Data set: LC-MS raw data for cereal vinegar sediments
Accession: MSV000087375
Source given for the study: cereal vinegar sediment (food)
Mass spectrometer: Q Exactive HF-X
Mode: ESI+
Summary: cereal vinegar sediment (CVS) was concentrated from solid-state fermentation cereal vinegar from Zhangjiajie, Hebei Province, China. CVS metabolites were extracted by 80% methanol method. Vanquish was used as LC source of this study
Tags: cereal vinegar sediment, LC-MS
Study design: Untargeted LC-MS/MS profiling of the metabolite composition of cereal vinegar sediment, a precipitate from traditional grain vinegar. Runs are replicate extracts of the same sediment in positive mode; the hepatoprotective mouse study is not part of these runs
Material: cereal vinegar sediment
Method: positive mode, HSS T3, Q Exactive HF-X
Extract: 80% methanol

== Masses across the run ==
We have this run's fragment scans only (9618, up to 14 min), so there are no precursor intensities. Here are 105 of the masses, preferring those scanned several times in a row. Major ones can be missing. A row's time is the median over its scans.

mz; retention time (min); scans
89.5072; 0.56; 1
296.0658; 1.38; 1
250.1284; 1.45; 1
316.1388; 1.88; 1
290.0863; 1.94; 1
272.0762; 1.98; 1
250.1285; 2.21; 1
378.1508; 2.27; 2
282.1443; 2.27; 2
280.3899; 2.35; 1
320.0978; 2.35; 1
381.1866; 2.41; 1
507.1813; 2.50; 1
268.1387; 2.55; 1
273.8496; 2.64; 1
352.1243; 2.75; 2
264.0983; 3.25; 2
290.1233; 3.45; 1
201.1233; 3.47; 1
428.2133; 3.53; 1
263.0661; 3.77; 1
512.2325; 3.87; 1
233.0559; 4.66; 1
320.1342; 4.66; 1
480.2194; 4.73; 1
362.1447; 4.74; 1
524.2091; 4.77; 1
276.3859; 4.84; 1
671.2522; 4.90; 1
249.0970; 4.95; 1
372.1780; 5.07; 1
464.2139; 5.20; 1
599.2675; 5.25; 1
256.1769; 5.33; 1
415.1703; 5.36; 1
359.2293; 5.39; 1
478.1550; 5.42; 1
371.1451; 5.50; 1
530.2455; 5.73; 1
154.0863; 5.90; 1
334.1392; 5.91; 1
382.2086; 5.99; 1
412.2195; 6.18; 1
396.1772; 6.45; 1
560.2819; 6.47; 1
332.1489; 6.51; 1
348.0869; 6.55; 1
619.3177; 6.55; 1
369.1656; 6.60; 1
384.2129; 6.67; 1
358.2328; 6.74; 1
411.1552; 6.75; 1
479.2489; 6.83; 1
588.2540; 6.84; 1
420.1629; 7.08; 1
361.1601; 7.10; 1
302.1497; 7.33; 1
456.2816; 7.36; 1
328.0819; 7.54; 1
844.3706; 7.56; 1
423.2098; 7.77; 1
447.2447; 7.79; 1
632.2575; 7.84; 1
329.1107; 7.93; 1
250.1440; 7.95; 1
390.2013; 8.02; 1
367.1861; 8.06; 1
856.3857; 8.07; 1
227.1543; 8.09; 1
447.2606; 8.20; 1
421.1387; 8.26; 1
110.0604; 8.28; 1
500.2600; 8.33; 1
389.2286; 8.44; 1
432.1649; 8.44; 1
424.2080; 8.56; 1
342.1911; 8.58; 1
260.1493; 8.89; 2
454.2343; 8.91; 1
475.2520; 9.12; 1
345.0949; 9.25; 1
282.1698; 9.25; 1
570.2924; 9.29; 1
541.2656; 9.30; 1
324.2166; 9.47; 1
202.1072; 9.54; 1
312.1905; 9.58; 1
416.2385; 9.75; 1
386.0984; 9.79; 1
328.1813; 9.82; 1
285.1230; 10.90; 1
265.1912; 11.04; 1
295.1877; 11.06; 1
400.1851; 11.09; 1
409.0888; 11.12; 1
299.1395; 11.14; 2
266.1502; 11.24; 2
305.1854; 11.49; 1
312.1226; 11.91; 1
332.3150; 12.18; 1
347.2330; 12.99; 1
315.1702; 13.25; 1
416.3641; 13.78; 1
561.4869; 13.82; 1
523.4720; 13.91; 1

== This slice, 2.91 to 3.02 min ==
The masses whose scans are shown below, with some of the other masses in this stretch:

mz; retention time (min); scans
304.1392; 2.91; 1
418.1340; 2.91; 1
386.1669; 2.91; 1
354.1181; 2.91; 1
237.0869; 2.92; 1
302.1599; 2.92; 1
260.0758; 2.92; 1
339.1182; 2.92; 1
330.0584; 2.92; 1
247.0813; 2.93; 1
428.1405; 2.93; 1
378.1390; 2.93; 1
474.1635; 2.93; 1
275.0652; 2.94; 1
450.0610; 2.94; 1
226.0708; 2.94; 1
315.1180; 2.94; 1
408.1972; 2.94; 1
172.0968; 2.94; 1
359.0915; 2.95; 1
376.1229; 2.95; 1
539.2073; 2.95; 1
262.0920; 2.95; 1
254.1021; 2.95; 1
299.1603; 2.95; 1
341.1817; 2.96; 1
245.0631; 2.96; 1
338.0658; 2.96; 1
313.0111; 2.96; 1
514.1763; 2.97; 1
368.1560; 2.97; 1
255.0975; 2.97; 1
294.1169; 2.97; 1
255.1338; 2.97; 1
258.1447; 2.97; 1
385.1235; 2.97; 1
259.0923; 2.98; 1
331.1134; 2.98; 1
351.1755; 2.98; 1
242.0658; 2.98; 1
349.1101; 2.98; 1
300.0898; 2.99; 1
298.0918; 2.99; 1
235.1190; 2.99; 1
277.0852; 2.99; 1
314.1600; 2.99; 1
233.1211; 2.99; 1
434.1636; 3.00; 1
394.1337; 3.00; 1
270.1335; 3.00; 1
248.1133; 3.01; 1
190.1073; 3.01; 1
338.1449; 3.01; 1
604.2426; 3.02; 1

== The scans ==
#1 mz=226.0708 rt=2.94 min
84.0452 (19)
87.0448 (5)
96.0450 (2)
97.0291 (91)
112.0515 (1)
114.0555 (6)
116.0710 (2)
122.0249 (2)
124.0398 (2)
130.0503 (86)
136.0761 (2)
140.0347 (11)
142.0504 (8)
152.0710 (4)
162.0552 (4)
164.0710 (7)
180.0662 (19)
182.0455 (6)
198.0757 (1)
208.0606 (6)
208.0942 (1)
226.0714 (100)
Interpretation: Composition C10H12NO5+; not identified further. Likely class: Carboxylic acids and derivatives.
Assigned peaks: 226.0714 C10H12NO5+ (precursor); 208.0606 C10H10NO4+ (loss of H2O); 182.0455 C8H8NO4+ (loss of C2H4O); 180.0662 C9H10NO3+ (loss of CH2O2); 164.0710 C9H10NO2+ (loss of CH2O3); 162.0552 C9H8NO2+ (loss of CH2O2 + H2O); 152.0710 C8H10NO2+ (loss of C2H2O3); 142.0504 C6H8NO3+ (loss of C4H4O2); 140.0347 C6H6NO3+ (loss of C4H6O2); 130.0503 C5H8NO3+ (loss of C5H4O2); 114.0555 C5H8NO2+; 97.0291 C5H5O2+; 87.0448 C4H7O2+; 84.0452 C4H6NO+

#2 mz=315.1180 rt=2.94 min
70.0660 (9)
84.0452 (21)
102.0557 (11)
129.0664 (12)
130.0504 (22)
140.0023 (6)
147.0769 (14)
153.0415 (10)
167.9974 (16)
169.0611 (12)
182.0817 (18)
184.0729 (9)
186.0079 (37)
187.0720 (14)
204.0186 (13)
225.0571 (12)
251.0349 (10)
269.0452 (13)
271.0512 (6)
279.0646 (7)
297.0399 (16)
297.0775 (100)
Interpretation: Losses from the precursor: C6H10O4 to 169.0611. Small ions: 169.0611 C7H9N2O3+, 147.0769 C5H11N2O3+, 130.0504 C5H8NO3+, 129.0664 C5H9N2O2+, 102.0557 C4H8NO2+, 84.0452 C4H6NO+, 70.0660 C4H8N+. No formula scored well. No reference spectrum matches.

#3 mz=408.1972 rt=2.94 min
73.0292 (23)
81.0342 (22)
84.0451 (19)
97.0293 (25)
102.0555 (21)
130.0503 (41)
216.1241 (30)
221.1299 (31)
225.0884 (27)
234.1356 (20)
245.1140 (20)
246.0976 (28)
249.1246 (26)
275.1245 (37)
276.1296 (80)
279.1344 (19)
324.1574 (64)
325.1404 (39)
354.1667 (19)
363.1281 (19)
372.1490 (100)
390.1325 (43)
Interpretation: Losses from the precursor: 3 H2O to 354.1667. Small ions: 130.0503 C5H8NO3+, 102.0555 C4H8NO2+, 97.0293 C5H5O2+, 84.0451 C4H6NO+, 81.0342 C5H5O+, 73.0292 C3H5O2+. No formula scored well. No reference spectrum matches.

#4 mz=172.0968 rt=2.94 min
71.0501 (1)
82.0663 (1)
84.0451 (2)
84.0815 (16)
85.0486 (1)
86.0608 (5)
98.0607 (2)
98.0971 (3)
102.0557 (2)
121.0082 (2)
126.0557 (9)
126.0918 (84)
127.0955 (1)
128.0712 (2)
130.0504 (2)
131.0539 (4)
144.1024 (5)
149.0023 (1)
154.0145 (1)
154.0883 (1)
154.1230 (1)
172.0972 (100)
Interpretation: Composition C8H14NO3+; not identified further. Likely class: Carboxylic acids and derivatives.
Assigned peaks: 172.0972 C8H14NO3+ (precursor); 144.1024 C7H14NO2+ (loss of CO); 126.0918 C7H12NO+ (loss of CH2O2); 126.0557 C6H8NO2+ (loss of C2H6O); 86.0608 C4H8NO+ (loss of C4H6O2); 84.0815 C5H10N+ (loss of C3H4O3)

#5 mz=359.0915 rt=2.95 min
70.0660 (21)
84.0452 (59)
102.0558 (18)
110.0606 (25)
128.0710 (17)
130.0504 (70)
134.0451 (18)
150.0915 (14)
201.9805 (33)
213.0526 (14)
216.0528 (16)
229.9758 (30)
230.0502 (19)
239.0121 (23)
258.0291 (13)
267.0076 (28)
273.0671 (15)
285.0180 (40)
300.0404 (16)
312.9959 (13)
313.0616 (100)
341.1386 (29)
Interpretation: Losses from the precursor: C5H7NO3 to 230.0502. Small ions: 130.0504 C5H8NO3+, 128.0710 C6H10NO2+, 110.0606 C6H8NO+, 102.0558 C4H8NO2+, 84.0452 C4H6NO+, 70.0660 C4H8N+. No formula scored well. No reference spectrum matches.

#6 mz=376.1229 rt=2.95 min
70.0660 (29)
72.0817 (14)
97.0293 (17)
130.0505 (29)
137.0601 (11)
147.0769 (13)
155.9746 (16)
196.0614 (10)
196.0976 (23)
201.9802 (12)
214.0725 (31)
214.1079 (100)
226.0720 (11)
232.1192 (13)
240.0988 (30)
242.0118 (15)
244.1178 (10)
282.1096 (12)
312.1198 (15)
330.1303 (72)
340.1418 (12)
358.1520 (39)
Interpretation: Losses from the precursor: C6H12O6 to 196.0614. Small ions: 147.0769 C5H11N2O3+, 130.0505 C5H8NO3+, 97.0293 C5H5O2+, 72.0817 C4H10N+, 70.0660 C4H8N+. No formula scored well. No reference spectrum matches.

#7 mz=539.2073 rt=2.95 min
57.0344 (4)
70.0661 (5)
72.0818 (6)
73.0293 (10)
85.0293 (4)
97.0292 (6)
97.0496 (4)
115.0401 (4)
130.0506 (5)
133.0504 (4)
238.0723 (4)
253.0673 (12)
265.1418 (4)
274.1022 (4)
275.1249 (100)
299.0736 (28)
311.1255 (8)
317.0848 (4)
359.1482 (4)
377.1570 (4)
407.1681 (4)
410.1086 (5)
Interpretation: Tentative formulas, best first: C21H35N2O14+ 0.74. The first would be C21H34N2O14 as [M+H]+. If C21H35N2O14+: fragment formulas: 410.1086 C18H20NO10+, 317.0848 C8H17N2O11+, 311.1255 C14H19N2O6+, 299.0736 C8H15N2O10+, 275.1249 C11H19N2O6+, 253.0673 C7H13N2O8+, 130.0506 C5H8NO3+, 97.0292 C5H5O2+, 73.0293 C3H5O2+, 72.0818 C4H10N+, 70.0661 C4H8N+, 57.0344 C3H5O+. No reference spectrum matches.

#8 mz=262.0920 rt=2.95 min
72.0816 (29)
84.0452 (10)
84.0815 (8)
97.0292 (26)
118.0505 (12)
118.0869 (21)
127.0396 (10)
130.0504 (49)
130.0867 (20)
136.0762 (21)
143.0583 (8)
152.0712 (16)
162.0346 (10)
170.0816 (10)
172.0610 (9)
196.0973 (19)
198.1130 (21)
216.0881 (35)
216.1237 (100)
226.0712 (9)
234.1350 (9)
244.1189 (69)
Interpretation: Ion formula probably C10H16NO7+.
Assigned peaks: 226.0712 C10H12NO5+ (loss of 2 H2O); 216.0881 C9H14NO5+ (loss of CH2O2); 172.0610 C7H10NO4+ (loss of C3H6O3); 170.0816 C8H12NO3+ (loss of C2H4O4); 152.0712 C8H10NO2+; 136.0762 C8H10NO+; 130.0867 C6H12NO2+; 130.0504 C5H8NO3+; 127.0396 C6H7O3+; 118.0869 C5H12NO2+; 118.0505 C4H8NO3+; 97.0292 C5H5O2+; 84.0815 C5H10N+; 84.0452 C4H6NO+; 72.0816 C4H10N+

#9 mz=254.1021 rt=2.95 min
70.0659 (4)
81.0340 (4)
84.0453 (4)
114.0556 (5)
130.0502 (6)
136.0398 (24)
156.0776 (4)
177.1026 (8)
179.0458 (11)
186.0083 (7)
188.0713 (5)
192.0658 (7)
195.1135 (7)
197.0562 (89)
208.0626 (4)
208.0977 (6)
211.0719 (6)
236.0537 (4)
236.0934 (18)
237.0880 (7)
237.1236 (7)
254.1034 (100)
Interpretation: Ion formula probably C12H16NO5+. A better scan would help confirm this.

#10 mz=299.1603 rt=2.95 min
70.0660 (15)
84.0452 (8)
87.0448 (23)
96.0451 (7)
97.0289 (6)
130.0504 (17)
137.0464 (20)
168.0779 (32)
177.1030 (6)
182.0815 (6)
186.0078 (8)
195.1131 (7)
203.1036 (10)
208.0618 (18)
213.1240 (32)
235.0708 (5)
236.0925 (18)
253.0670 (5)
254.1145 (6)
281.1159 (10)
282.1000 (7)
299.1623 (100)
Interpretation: Ion formula probably C14H23N2O5+.
Assigned peaks: 299.1623 C14H23N2O5+ (precursor); 236.0925 C12H14NO4+; 213.1240 C10H17N2O3+ (loss of C4H6O2); 203.1036 C8H15N2O4+ (loss of C6H8O); 195.1131 C10H15N2O2+; 182.0815 C9H12NO3+; 177.1030 C10H13N2O+; 168.0779 C9H12O3+•; 130.0504 C5H8NO3+; 97.0289 C5H5O2+; 96.0451 C5H6NO+; 87.0448 C4H7O2+; 84.0452 C4H6NO+; 70.0660 C4H8N+

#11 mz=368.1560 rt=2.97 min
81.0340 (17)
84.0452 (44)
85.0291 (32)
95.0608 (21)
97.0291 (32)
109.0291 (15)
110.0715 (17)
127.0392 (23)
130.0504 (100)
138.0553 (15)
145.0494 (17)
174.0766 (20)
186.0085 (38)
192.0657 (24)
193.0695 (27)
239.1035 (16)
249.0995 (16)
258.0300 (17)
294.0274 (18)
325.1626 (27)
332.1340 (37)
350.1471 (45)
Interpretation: Losses from the precursor: H2O to 350.1471. Small ions: 138.0553 C7H8NO2+, 130.0504 C5H8NO3+, 110.0715 C5H8N3+, 109.0291 C6H5O2+, 97.0291 C5H5O2+, 95.0608 C5H7N2+, 85.0291 C4H5O2+, 84.0452 C4H6NO+, 81.0340 C5H5O+. Tentative formulas, best first: C15H22N5O6+ 0.47. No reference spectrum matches.

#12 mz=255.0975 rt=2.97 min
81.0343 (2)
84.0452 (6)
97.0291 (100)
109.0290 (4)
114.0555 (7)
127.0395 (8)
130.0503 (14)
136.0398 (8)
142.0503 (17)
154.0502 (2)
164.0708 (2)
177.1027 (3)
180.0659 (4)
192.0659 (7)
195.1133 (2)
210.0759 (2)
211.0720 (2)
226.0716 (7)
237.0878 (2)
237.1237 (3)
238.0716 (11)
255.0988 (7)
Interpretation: Composition C11H15N2O5+; not identified further.
Assigned peaks: 255.0988 C11H15N2O5+ (precursor); 238.0716 C11H12NO5+ (loss of NH3); 226.0716 C10H12NO5+ (loss of CH3N); 192.0659 C10H10NO3+ (loss of CH5NO2); 142.0503 C6H8NO3+; 136.0398 C7H6NO2+; 130.0503 C5H8NO3+; 127.0395 C6H7O3+; 114.0555 C5H8NO2+; 109.0290 C6H5O2+; 97.0291 C5H5O2+; 84.0452 C4H6NO+

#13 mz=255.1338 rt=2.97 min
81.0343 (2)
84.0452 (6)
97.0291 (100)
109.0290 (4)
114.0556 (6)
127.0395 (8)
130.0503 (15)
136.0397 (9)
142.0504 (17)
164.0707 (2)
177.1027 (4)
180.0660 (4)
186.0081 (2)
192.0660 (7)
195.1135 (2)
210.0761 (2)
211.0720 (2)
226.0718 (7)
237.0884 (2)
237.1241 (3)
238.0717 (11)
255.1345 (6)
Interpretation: Composition C12H19N2O4+; not identified further.
Assigned peaks: 255.1345 C12H19N2O4+ (precursor); 192.0660 C10H10NO3+; 142.0504 C6H8NO3+; 136.0397 C7H6NO2+; 130.0503 C5H8NO3+; 127.0395 C6H7O3+; 114.0556 C5H8NO2+; 109.0290 C6H5O2+; 97.0291 C5H5O2+; 84.0452 C4H6NO+

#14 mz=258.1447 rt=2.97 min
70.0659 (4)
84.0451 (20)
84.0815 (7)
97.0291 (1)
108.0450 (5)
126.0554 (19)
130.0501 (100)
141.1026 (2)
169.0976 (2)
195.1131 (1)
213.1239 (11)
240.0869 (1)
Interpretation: Composition C11H20N3O4+; not identified further.
Assigned peaks: 213.1239 C10H17N2O3+ (loss of CH3NO); 130.0501 C5H8NO3+; 126.0554 C6H8NO2+; 108.0450 C6H6NO+; 84.0815 C5H10N+; 84.0451 C4H6NO+; 70.0659 C4H8N+

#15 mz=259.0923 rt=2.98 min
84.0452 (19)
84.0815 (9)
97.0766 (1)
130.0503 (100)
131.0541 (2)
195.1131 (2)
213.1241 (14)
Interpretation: Composition C10H15N2O6+; not identified further. Likely class: Carboxylic acids and derivatives.
Assigned peaks: 130.0503 C5H8NO3+; 84.0815 C5H10N+; 84.0452 C4H6NO+

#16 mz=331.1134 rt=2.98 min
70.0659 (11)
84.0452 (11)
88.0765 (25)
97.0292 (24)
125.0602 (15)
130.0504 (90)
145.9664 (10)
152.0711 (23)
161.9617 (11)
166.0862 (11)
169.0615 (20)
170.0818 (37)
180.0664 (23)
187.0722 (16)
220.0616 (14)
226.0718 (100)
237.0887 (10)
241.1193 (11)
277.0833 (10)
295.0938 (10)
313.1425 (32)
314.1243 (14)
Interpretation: Ion formula probably C13H19N2O8+.
Assigned peaks: 295.0938 C13H15N2O6+ (loss of 2 H2O); 277.0833 C13H13N2O5+ (loss of 3 H2O); 241.1193 C11H17N2O4+ (loss of C2H2O4); 237.0887 C11H13N2O4+ (loss of C2H6O4); 226.0718 C10H12NO5+; 220.0616 C11H10NO4+; 187.0722 C7H11N2O4+; 180.0664 C9H10NO3+; 170.0818 C8H12NO3+; 169.0615 C7H9N2O3+; 166.0862 C9H12NO2+; 152.0711 C8H10NO2+; 130.0504 C5H8NO3+; 125.0602 C7H9O2+; 97.0292 C5H5O2+; 88.0765 C4H10NO+; 84.0452 C4H6NO+; 70.0659 C4H8N+

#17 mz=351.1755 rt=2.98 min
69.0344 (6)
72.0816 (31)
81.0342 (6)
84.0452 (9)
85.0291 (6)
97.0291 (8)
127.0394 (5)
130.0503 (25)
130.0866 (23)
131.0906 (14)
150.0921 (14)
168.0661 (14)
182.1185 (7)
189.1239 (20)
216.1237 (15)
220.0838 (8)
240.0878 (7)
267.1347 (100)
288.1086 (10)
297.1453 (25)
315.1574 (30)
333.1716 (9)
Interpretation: C14H27N2O8+; most likely C14H26N2O8 as [M+H]+. No structure assigned.
Assigned peaks: 315.1574 C14H23N2O6+ (loss of 2 H2O); 297.1453 C14H21N2O5+ (loss of 3 H2O); 288.1086 C12H18NO7+; 267.1347 C13H19N2O4+; 240.0878 C11H14NO5+; 216.1237 C10H18NO4+; 189.1239 C8H17N2O3+; 182.1185 C10H16NO2+; 168.0661 C8H10NO3+; 150.0921 C9H12NO+; 130.0866 C6H12NO2+; 130.0503 C5H8NO3+; 127.0394 C6H7O3+; 97.0291 C5H5O2+; 85.0291 C4H5O2+; 84.0452 C4H6NO+; 81.0342 C5H5O+; 72.0816 C4H10N+; 69.0344 C4H5O+

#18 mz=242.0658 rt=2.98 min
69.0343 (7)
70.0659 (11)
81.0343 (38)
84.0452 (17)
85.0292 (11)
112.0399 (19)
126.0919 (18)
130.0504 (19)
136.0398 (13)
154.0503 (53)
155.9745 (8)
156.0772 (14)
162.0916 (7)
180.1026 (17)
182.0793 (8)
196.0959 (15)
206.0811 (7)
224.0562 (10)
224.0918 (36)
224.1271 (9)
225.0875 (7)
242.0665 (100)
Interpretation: Composition C10H12NO6+; not identified further.
Possible structures for C10H11NO6 [M+H]+ (probability): 2,4-Dihydroxy-7,8-dimethoxy-2H-1,4-benzoxazin-3(4H)-one, COc1ccc2c(c1OC)OC(O)C(=O)N2O, p=0.16; none of these, p=0.84
Assigned peaks: 242.0665 C10H12NO6+ (precursor); 224.0562 C10H10NO5+ (loss of H2O); 154.0503 C7H8NO3+ (loss of C3H4O3); 136.0398 C7H6NO2+; 130.0504 C5H8NO3+; 126.0919 C7H12NO+; 112.0399 C5H6NO2+; 85.0292 C4H5O2+; 84.0452 C4H6NO+; 81.0343 C5H5O+; 70.0659 C4H8N+; 69.0343 C4H5O+

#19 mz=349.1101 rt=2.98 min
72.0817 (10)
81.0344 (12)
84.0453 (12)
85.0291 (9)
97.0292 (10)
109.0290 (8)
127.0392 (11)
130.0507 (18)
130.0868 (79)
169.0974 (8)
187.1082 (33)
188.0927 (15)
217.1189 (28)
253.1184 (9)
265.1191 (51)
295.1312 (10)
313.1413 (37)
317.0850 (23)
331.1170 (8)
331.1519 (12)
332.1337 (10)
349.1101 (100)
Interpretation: Losses from the precursor: CH4O to 317.0850. Small ions: 130.0868 C6H12NO2+, 130.0507 C5H8NO3+, 127.0392 C6H7O3+, 109.0290 C6H5O2+, 97.0292 C5H5O2+, 85.0291 C4H5O2+, 84.0453 C4H6NO+, 81.0344 C5H5O+, 72.0817 C4H10N+. No formula scored well. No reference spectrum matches.

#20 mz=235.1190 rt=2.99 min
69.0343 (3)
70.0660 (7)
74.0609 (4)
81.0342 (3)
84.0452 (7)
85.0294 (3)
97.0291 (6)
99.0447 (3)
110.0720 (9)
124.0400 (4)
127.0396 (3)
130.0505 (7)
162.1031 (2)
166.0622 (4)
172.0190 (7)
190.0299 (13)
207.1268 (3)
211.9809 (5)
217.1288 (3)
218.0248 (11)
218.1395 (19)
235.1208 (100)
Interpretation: Ion formula probably C11H15N4O2+. This spectrum alone may not be enough to confirm it.

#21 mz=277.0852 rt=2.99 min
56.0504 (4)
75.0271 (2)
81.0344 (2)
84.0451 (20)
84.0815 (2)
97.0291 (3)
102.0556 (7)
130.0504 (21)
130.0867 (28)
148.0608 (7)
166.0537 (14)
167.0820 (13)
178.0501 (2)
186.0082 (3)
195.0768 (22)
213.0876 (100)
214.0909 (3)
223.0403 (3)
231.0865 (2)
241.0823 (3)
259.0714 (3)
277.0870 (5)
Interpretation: Composition C10H17N2O5S+; not identified further. Likely class: Carboxylic acids and derivatives.
Assigned peaks: 277.0870 C10H17N2O5S+ (precursor); 213.0876 C9H13N2O4+ (loss of CH4OS); 195.0768 C9H11N2O3+; 167.0820 C8H11N2O2+; 166.0537 C5H12NO3S+; 148.0608 C5H10NO4+; 130.0867 C6H12NO2+; 130.0504 C5H8NO3+; 102.0556 C4H8NO2+; 84.0451 C4H6NO+

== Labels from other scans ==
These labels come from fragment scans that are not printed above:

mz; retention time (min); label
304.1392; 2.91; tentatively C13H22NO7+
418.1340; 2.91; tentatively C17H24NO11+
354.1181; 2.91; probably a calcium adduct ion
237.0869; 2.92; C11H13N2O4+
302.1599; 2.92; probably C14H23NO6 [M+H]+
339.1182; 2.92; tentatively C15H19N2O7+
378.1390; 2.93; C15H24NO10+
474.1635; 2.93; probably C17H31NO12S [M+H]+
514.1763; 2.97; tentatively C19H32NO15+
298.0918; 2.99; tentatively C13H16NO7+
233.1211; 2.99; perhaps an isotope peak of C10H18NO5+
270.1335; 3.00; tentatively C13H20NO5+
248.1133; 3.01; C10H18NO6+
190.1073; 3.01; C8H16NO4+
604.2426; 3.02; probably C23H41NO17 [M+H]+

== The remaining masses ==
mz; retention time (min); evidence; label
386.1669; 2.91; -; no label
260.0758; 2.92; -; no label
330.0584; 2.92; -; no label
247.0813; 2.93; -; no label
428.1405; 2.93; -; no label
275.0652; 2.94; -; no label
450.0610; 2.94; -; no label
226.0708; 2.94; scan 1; C10H12NO5+
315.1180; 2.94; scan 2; no label
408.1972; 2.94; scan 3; no label
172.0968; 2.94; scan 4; C8H14NO3+
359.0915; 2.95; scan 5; no label
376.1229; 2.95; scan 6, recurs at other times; no label (perhaps background, or a peak's tail)
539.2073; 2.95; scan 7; no label
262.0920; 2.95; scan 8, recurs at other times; tentatively C10H16NO7+ (perhaps background, or a peak's tail)
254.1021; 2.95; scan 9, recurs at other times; tentatively C12H16NO5+ (perhaps background, or a peak's tail)
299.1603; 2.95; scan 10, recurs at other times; tentatively C14H23N2O5+ (perhaps background, or a peak's tail)
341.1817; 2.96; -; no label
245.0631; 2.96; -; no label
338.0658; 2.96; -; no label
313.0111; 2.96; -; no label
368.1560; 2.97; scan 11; no label
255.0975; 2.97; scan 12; C11H15N2O5+
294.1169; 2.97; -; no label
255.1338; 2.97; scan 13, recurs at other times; C12H19N2O4+ (perhaps background, or a peak's tail)
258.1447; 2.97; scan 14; C11H20N3O4+
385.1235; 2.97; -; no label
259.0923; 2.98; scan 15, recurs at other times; C10H15N2O6+ (perhaps background, or a peak's tail)
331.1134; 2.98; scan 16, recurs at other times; tentatively C13H19N2O8+ (perhaps background, or a peak's tail)
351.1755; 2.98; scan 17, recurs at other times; probably C14H26N2O8 [M+H]+ (perhaps background, or a peak's tail)
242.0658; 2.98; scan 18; C10H12NO6+
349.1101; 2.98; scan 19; no label
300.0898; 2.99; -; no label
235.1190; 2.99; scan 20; tentatively C11H15N4O2+
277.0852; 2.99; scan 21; C10H17N2O5S+
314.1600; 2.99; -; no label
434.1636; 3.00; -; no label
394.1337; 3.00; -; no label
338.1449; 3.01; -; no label